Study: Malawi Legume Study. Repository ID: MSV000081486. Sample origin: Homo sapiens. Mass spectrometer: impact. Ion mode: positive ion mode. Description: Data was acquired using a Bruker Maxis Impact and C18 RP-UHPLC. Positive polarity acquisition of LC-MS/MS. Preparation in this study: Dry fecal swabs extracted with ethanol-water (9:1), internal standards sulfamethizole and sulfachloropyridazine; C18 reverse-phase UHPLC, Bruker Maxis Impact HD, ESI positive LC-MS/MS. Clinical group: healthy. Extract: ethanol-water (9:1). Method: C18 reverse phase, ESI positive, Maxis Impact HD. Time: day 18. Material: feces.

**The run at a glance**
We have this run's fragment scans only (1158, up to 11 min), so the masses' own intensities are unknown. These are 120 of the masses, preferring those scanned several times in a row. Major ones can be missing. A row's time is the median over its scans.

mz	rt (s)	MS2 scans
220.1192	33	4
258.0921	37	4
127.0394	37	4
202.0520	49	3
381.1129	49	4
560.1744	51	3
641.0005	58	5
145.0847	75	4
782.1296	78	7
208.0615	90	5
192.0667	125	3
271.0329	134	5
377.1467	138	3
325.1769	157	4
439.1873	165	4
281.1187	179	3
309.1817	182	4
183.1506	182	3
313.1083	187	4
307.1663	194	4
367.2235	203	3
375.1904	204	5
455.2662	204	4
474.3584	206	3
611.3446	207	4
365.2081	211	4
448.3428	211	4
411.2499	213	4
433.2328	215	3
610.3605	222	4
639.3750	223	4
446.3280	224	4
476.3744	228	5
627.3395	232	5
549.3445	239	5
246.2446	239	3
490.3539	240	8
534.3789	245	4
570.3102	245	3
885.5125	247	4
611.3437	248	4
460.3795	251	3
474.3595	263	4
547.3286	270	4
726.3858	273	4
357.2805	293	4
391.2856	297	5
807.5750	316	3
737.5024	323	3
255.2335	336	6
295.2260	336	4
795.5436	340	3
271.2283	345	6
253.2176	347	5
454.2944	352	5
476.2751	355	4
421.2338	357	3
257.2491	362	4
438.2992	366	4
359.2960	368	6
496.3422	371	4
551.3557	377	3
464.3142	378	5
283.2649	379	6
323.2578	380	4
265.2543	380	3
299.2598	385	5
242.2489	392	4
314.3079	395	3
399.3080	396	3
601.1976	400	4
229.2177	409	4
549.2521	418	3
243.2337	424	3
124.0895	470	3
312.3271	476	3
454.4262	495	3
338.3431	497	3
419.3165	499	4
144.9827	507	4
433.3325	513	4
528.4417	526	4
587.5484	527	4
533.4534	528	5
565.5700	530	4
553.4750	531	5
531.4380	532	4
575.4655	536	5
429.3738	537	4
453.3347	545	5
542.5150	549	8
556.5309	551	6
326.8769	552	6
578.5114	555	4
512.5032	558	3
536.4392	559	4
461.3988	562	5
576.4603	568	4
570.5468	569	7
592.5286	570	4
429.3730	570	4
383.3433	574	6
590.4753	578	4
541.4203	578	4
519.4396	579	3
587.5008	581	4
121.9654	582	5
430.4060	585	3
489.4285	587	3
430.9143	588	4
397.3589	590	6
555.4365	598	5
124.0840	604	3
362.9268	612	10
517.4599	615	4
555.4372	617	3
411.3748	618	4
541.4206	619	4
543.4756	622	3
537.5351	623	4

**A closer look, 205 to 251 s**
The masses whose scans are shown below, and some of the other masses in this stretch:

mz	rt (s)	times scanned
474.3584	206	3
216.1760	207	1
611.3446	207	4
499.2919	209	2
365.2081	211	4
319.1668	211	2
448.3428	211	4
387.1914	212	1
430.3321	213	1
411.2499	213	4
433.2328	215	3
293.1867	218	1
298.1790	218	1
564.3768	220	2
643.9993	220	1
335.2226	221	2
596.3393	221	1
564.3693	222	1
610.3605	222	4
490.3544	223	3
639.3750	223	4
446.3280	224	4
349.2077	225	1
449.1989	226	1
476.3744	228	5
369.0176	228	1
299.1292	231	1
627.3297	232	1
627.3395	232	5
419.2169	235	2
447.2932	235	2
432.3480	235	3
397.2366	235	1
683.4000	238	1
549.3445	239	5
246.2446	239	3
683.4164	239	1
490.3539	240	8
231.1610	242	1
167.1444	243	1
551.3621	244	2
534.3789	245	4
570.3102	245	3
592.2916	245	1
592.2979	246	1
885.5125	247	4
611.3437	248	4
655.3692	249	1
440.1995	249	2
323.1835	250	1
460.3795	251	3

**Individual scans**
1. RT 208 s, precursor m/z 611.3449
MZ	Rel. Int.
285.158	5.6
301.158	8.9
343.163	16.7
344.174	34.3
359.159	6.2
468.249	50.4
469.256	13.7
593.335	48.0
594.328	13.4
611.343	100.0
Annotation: Likely formula C33H46N4O7 ([M+H]+, ion C33H47N4O7+). Class: Tetrapyrroles and derivatives.
Peaks:
- 611.343 precursor
- 593.335 C33H45N4O6+
- 469.256 C28H37O6+
- 468.249 C26H34N3O5+
- 344.174 C22H22N3O+
- 301.158 C22H21O+

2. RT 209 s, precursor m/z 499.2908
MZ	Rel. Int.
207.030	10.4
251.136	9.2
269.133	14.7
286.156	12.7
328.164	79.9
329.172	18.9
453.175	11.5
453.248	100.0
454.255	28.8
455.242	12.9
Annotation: Precursor loses C2H6O to 453.248. No formula scored well. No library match.

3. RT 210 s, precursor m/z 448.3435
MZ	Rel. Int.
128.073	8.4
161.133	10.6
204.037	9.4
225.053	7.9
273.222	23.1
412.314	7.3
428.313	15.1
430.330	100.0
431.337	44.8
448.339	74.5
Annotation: Composition C27H46NO4+; not identified further.
Peaks:
- 448.339 precursor
- 430.330 C27H44NO3+
- 273.222 C19H29O+
- 161.133 C12H17+

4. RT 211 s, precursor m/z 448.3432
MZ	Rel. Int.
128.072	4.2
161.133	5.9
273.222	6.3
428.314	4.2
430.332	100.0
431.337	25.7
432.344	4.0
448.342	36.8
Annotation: Composition C27H46NO4+; not identified further. Class: Steroids and steroid derivatives.
Peaks:
- 448.342 precursor
- 430.332 C27H44NO3+
- 273.222 C19H29O+
- 161.133 C12H17+

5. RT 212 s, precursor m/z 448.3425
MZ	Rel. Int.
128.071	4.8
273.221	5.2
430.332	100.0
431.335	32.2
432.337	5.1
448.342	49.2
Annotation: Composition C27H46NO4+; not identified further. Class: Steroids and steroid derivatives.
Peaks:
- 448.342 precursor
- 430.332 C27H44NO3+
- 273.221 C19H29O+
- 128.071 C6H10NO2+

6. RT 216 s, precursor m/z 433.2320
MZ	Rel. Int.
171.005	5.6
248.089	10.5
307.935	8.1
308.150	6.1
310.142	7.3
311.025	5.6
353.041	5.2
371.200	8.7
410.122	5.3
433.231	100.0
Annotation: Ion formula probably C21H34N2NaO6+. This ion alone may not settle the call.

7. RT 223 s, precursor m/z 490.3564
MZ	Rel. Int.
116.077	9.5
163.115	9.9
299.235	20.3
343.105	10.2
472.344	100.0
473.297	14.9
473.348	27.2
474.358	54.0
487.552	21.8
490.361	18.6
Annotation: Ion formula probably C29H48NO5+. A better scan would help confirm this.

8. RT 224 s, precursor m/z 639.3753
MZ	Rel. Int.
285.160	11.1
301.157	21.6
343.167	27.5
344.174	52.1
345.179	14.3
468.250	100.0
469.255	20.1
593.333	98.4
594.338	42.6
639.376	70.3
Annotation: Likely formula C35H50N4O7 ([M+H]+, ion C35H51N4O7+). Class: Tetrapyrroles and derivatives.
Peaks:
- 639.376 precursor
- 593.333 C33H45N4O6+
- 468.250 C26H34N3O5+
- 285.160 C17H21N2O2+

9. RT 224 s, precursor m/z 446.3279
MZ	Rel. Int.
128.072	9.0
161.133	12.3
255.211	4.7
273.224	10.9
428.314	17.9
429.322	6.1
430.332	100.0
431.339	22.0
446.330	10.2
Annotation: Composition C27H44NO4+; not identified further.

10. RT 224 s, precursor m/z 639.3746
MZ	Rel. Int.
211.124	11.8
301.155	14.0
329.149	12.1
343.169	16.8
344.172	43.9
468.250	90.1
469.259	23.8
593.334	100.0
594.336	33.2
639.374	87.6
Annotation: Likely formula C35H50N4O7 ([M+H]+, ion C35H51N4O7+). Class: Tetrapyrroles and derivatives.
Peaks:
- 639.374 precursor
- 593.334 C33H45N4O6+
- 469.259 C28H37O6+
- 468.250 C26H34N3O5+
- 344.172 C16H26NO7+
- 343.169 C24H23O2+
- 329.149 C18H21N2O4+
- 301.155 C17H21N2O3+
- 211.124 C14H15N2+

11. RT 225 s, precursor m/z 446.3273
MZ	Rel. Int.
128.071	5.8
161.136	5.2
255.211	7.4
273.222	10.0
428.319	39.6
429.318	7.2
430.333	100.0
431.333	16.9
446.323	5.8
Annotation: Composition C27H44NO4+; not identified further.

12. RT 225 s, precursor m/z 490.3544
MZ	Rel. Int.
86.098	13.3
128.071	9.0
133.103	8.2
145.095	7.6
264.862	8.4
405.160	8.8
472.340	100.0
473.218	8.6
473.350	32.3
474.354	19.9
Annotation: Ion formula probably C29H48NO5+.
Peaks:
- 472.340 C29H46NO4+
- 133.103 C10H13+
- 128.071 C6H10NO2+

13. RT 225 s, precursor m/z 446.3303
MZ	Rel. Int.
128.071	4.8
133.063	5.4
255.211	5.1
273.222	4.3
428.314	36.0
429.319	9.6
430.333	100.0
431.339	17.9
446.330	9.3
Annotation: Composition C27H44NO4+; not identified further.

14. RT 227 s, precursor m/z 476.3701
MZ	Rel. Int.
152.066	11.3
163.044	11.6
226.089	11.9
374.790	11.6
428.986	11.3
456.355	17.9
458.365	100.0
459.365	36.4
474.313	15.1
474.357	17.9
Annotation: Ion formula probably C29H50NO4+. A better scan would help confirm this. Some main peaks are unassigned, so the spectrum may be mixed.

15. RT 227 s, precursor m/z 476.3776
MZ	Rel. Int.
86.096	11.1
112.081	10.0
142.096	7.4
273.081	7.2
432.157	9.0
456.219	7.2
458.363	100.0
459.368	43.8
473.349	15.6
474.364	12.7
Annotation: Ion formula probably C29H50NO4+. A better scan would help confirm this.
Peaks:
- 458.363 C29H48NO3+
- 86.096 C5H12N+

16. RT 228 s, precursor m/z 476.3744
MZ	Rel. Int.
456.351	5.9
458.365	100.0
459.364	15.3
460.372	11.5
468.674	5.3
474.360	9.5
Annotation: Composition C29H50NO4+; not identified further.
Peaks:
- 458.365 C29H48NO3+

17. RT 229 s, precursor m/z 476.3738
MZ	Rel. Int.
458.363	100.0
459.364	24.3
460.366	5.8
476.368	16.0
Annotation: Ion formula probably C29H50NO4+. A better scan would help confirm this.
Peaks:
- 458.363 C29H48NO3+

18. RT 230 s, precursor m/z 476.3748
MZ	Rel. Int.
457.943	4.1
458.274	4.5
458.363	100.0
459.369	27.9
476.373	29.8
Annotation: Composition C29H50NO4+; not identified further.
Peaks:
- 476.373 precursor
- 458.363 C29H48NO3+

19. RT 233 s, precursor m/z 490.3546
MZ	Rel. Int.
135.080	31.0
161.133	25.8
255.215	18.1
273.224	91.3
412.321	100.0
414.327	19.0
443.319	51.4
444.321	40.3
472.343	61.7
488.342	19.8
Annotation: Likely formula C29H47NO5 ([M+H]+, ion C29H48NO5+). Class: Steroids and steroid derivatives.
Peaks:
- 472.343 C29H46NO4+
- 443.319 C28H43O4+
- 412.321 C27H42NO2+
- 273.224 C19H29O+
- 161.133 C12H17+
- 135.080 C9H11O+

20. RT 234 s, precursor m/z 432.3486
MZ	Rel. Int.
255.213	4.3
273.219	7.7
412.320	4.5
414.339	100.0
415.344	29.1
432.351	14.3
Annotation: Tentatively CC1CNC2C(C)C3C(CC4C5CCC6CC(O)CCC6(C)C5CCC43C)OC2(O)C1 or a related isomer (C27H45NO3, [M+H]+). Class: Steroids and steroid derivatives.
Peaks:
- 432.351 precursor
- 414.339 C27H44NO2+
- 273.219 C19H29O+
Candidates for C27H45NO3 [M+H]+, with the chance of each:
- CC1CNC2C(C)C3C(CC4C5CCC6CC(O)CCC6(C)C5CCC43C)OC2(O)C1, p=0.35
- CC1CNC2(CC1O)OC1CC3C4CCC5CC(O)CCC5(C)C4CCC3(C)C1C2C, p=0.06
- Peimine, CC1CCC2N(C1)CC1C3CC4C(CC(O)C5CC(O)CCC54C)C3CCC1C2(C)O, p=0.03
- other, p=0.56

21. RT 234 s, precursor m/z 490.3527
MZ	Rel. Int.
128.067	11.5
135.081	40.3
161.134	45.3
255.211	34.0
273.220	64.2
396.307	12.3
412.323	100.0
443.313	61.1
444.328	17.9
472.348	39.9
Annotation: Likely formula C29H47NO5 ([M+H]+, ion C29H48NO5+). Class: Steroids and steroid derivatives.
Peaks:
- 443.313 C28H43O4+
- 412.323 C27H42NO2+
- 273.220 C19H29O+
- 255.211 C19H27+
- 161.134 C12H17+
- 135.081 C9H11O+

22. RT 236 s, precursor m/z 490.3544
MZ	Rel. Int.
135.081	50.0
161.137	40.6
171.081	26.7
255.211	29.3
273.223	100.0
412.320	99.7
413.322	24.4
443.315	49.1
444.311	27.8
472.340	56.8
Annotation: Ion formula probably C29H48NO5+. Class: Steroids and steroid derivatives.
Peaks:
- 472.340 C29H46NO4+
- 444.311 C27H42NO4+
- 443.315 C28H43O4+
- 412.320 C27H42NO2+
- 273.223 C19H29O+
- 255.211 C19H27+
- 171.081 C12H11O+
- 135.081 C9H11O+

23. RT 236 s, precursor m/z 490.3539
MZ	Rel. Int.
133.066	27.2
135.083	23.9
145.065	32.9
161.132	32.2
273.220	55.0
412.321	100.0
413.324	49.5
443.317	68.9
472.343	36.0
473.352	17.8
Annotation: Ion formula probably C29H48NO5+.
Peaks:
- 472.343 C29H46NO4+
- 443.317 C28H43O4+
- 412.321 C27H42NO2+
- 273.220 C19H29O+
- 161.132 C12H17+
- 145.065 C10H9O+
- 133.066 C9H9O+

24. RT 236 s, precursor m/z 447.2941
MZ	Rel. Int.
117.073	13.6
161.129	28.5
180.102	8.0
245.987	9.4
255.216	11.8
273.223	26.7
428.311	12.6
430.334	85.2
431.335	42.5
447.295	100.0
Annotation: Ion formula probably C21H44NaO8+. This ion alone may not settle the call.

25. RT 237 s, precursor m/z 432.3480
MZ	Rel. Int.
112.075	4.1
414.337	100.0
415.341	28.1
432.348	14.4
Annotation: Tentatively CC1CNC2C(C)C3C(CC4C5CCC6CC(O)CCC6(C)C5CCC43C)OC2(O)C1 or a related isomer (C27H45NO3, [M+H]+). Class: Steroids and steroid derivatives.
Peaks:
- 432.348 precursor
- 414.337 C27H44NO2+
- 112.075 C6H10NO+
Candidates for C27H45NO3 [M+H]+, with the chance of each:
- CC1CNC2C(C)C3C(CC4C5CCC6CC(O)CCC6(C)C5CCC43C)OC2(O)C1, p=0.35
- CC1CNC2(CC1O)OC1CC3C4CCC5CC(O)CCC5(C)C4CCC3(C)C1C2C, p=0.06
- Peimine, CC1CCC2N(C1)CC1C3CC4C(CC(O)C5CC(O)CCC54C)C3CCC1C2(C)O, p=0.03
- other, p=0.56

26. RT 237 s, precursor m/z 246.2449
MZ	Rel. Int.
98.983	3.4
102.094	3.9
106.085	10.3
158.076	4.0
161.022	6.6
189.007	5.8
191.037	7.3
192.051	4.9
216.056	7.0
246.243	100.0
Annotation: Ion formula probably C14H32NO2+. A better scan would help confirm this.

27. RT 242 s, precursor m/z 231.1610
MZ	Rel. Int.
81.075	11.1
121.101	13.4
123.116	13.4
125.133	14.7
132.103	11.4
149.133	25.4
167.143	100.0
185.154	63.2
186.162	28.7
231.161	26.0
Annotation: Likely formula C12H22O4 ([M+H]+, ion C12H23O4+). Class: Fatty Acyls.
Peaks:
- 231.161 precursor
- 185.154 C11H21O2+
- 167.143 C11H19O+
- 149.133 C11H17+
- 125.133 C9H17+
- 123.116 C9H15+
- 121.101 C9H13+

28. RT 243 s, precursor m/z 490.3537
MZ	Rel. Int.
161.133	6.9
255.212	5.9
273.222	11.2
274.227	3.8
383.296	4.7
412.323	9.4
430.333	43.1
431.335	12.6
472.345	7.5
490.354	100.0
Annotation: Likely formula C29H47NO5 ([M+H]+, ion C29H48NO5+). Class: Steroids and steroid derivatives.
Peaks:
- 490.354 precursor
- 472.345 C29H46NO4+
- 430.333 C27H44NO3+
- 412.323 C27H42NO2+
- 383.296 C26H39O2+
- 273.222 C19H29O+
- 255.212 C19H27+
- 161.133 C12H17+
Candidates for C29H47NO5 [M+H]+, with the chance of each:
- CC(=O)OC1CC(CO)CNC12OC1CC3C4CCC5CC(O)CCC5(C)C4CCC3(C)C1C2C (in silico), p=0.15
- CC(=O)OC1CCC2(C)C(CCC3C2CCC2(C)C3CC3OC4(NCC(CO)CC4O)C(C)C32)C1 (in silico), p=0.03
- other, p=0.82

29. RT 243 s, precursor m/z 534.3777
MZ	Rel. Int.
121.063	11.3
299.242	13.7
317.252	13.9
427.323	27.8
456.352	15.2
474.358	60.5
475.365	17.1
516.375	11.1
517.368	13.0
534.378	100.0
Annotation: Ion formula probably C31H52NO6+. A better scan would help confirm this.

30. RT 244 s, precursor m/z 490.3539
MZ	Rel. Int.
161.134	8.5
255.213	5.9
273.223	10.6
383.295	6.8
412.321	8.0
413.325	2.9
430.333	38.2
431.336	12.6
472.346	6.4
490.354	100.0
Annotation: Likely formula C29H47NO5 ([M+H]+, ion C29H48NO5+). Class: Steroids and steroid derivatives.
Peaks:
- 490.354 precursor
- 472.346 C29H46NO4+
- 430.333 C27H44NO3+
- 412.321 C27H42NO2+
- 383.295 C26H39O2+
- 273.223 C19H29O+
- 161.134 C12H17+
Candidates for C29H47NO5 [M+H]+, with the chance of each:
- CC(=O)OC1CC(CO)CNC12OC1CC3C4CCC5CC(O)CCC5(C)C4CCC3(C)C1C2C (in silico), p=0.15
- CC(=O)OC1CCC2(C)C(CCC3C2CCC2(C)C3CC3OC4(NCC(CO)CC4O)C(C)C32)C1 (in silico), p=0.03
- other, p=0.82

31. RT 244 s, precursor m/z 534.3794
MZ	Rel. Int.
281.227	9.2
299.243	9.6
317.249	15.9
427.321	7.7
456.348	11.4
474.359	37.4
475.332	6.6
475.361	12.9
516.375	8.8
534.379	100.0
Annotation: Ion formula probably C31H52NO6+.
Peaks:
- 534.379 precursor
- 474.359 C29H48NO4+
- 456.348 C29H46NO3+
- 427.321 C28H43O3+
- 317.249 C21H33O2+
- 281.227 C21H29+

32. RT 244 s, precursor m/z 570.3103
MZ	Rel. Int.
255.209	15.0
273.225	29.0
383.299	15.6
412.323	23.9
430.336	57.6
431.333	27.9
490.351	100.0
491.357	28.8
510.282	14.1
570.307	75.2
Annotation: Likely formula C29H47NO8S ([M+H]+, ion C29H48NO8S+). Class: Steroids and steroid derivatives.
Peaks:
- 570.307 precursor
- 490.351 C29H48NO5+
- 383.299 C23H43O2S+
- 273.225 C16H33OS+
- 255.209 C19H27+

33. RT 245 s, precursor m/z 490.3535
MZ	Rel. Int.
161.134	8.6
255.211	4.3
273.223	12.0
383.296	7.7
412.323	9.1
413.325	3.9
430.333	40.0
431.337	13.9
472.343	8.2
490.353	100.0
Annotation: Likely formula C29H47NO5 ([M+H]+, ion C29H48NO5+). Class: Steroids and steroid derivatives.
Peaks:
- 490.353 precursor
- 472.343 C29H46NO4+
- 430.333 C27H44NO3+
- 412.323 C27H42NO2+
- 383.296 C26H39O2+
- 273.223 C19H29O+
- 255.211 C19H27+
Candidates for C29H47NO5 [M+H]+, with the chance of each:
- CC(=O)OC1CC(CO)CNC12OC1CC3C4CCC5CC(O)CCC5(C)C4CCC3(C)C1C2C (in silico), p=0.15
- CC(=O)OC1CCC2(C)C(CCC3C2CCC2(C)C3CC3OC4(NCC(CO)CC4O)C(C)C32)C1 (in silico), p=0.03
- other, p=0.82

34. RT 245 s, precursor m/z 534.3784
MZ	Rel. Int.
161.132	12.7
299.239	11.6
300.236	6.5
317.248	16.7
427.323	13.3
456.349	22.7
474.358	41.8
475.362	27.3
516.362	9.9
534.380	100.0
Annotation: Ion formula probably C31H52NO6+.
Peaks:
- 534.380 precursor
- 474.358 C29H48NO4+
- 456.349 C29H46NO3+
- 427.323 C28H43O3+
- 317.248 C21H33O2+
- 299.239 C21H31O+
- 161.132 C12H17+

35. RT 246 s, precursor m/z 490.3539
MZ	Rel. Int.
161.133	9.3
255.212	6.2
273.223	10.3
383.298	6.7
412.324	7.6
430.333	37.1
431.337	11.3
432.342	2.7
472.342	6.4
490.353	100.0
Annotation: Likely formula C29H47NO5 ([M+H]+, ion C29H48NO5+). Class: Steroids and steroid derivatives.
Peaks:
- 490.353 precursor
- 472.342 C29H46NO4+
- 430.333 C27H44NO3+
- 412.324 C27H42NO2+
- 273.223 C19H29O+
- 255.212 C19H27+
- 161.133 C12H17+
Candidates for C29H47NO5 [M+H]+, with the chance of each:
- CC(=O)OC1CC(CO)CNC12OC1CC3C4CCC5CC(O)CCC5(C)C4CCC3(C)C1C2C (in silico), p=0.15
- CC(=O)OC1CCC2(C)C(CCC3C2CCC2(C)C3CC3OC4(NCC(CO)CC4O)C(C)C32)C1 (in silico), p=0.03
- other, p=0.82

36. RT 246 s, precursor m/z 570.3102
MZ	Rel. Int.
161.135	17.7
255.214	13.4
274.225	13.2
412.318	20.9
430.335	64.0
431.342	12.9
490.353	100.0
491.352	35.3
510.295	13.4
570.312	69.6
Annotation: Likely formula C29H47NO8S ([M+H]+, ion C29H48NO8S+). Class: Steroids and steroid derivatives.
Peaks:
- 570.312 precursor
- 490.353 C29H48NO5+
- 255.214 C16H31S+
- 161.135 C9H21S+

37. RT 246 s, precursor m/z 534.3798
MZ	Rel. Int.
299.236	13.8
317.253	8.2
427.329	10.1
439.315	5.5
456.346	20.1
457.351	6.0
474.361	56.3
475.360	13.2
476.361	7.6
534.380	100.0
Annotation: Ion formula probably C31H52NO6+.
Peaks:
- 534.380 precursor
- 474.361 C29H48NO4+
- 456.346 C29H46NO3+
- 299.236 C21H31O+

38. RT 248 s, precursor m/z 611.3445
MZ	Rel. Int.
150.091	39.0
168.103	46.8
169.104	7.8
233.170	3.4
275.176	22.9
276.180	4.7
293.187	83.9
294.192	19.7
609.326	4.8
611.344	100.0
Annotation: Likely formula C33H46N4O7 ([M+H]+, ion C33H47N4O7+). Class: Tetrapyrroles and derivatives.
Peaks:
- 611.344 precursor
- 293.187 C16H25N2O3+
- 275.176 C16H23N2O2+
- 168.103 C9H14NO2+
- 150.091 C9H12NO+

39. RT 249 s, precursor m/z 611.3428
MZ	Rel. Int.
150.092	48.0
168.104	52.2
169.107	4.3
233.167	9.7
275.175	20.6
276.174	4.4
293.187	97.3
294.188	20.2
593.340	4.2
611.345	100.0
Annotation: Likely formula C33H46N4O7 ([M+H]+, ion C33H47N4O7+). Class: Tetrapyrroles and derivatives.
Peaks:
- 611.345 precursor
- 293.187 C16H25N2O3+
- 276.174 C20H22N+
- 275.175 C16H23N2O2+
- 150.092 C9H12NO+

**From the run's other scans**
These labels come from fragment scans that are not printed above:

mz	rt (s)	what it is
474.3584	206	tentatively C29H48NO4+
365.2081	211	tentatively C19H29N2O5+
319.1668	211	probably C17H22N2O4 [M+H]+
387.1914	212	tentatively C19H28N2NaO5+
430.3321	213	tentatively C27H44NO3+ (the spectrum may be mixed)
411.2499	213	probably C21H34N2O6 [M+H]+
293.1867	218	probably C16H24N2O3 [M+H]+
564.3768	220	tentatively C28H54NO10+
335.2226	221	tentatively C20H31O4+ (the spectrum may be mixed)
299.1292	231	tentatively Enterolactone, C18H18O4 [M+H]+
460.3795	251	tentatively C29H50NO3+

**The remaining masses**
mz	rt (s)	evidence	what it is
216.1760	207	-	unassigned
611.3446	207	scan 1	probably C33H46N4O7 [M+H]+
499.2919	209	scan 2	unassigned
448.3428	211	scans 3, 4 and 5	C27H46NO4+
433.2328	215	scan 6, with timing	probably [M+Na]+ of the molecule that gives 411.2499 (C21H34N2O6)
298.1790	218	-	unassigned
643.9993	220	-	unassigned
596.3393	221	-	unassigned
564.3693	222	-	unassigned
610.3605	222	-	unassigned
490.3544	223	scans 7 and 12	tentatively C29H48NO5+
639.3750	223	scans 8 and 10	probably C35H50N4O7 [M+H]+
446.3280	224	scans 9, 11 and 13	probably C27H44NO4+
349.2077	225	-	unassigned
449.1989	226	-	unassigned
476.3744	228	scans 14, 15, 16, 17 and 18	tentatively C29H50NO4+ (the spectrum may be mixed)
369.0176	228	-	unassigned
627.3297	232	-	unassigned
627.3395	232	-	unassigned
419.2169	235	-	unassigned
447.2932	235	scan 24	tentatively C21H44NaO8+
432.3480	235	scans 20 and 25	tentatively CC1CNC2C(C)C3C(CC4C5CCC6CC(O)CCC6(C)C5CCC43C)OC2(O)C1 or an isomer, C27H45NO3 [M+H]+
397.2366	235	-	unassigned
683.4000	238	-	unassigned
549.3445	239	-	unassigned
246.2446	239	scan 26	tentatively C14H32NO2+
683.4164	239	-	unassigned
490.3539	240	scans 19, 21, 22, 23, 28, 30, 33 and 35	probably C29H47NO5 [M+H]+
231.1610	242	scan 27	probably C12H22O4 [M+H]+
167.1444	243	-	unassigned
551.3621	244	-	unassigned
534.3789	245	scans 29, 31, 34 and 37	tentatively C31H52NO6+
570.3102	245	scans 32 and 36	probably C29H47NO8S [M+H]+
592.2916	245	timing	probably [M+Na]+ of the molecule that gives 570.3102 (C29H47NO8S)
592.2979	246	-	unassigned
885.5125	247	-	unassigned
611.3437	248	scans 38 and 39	probably C33H46N4O7 [M+H]+
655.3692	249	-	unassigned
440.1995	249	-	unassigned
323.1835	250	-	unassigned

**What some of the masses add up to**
- At 213 s, 2 masses probably come from one molecule, C21H34N2O6: 411.2499 [M+H]+ and 433.2328 [M+Na]+.
- At 245 s, 2 masses probably come from one molecule, C29H47NO8S: 570.3102 [M+H]+ and 592.2916 [M+Na]+.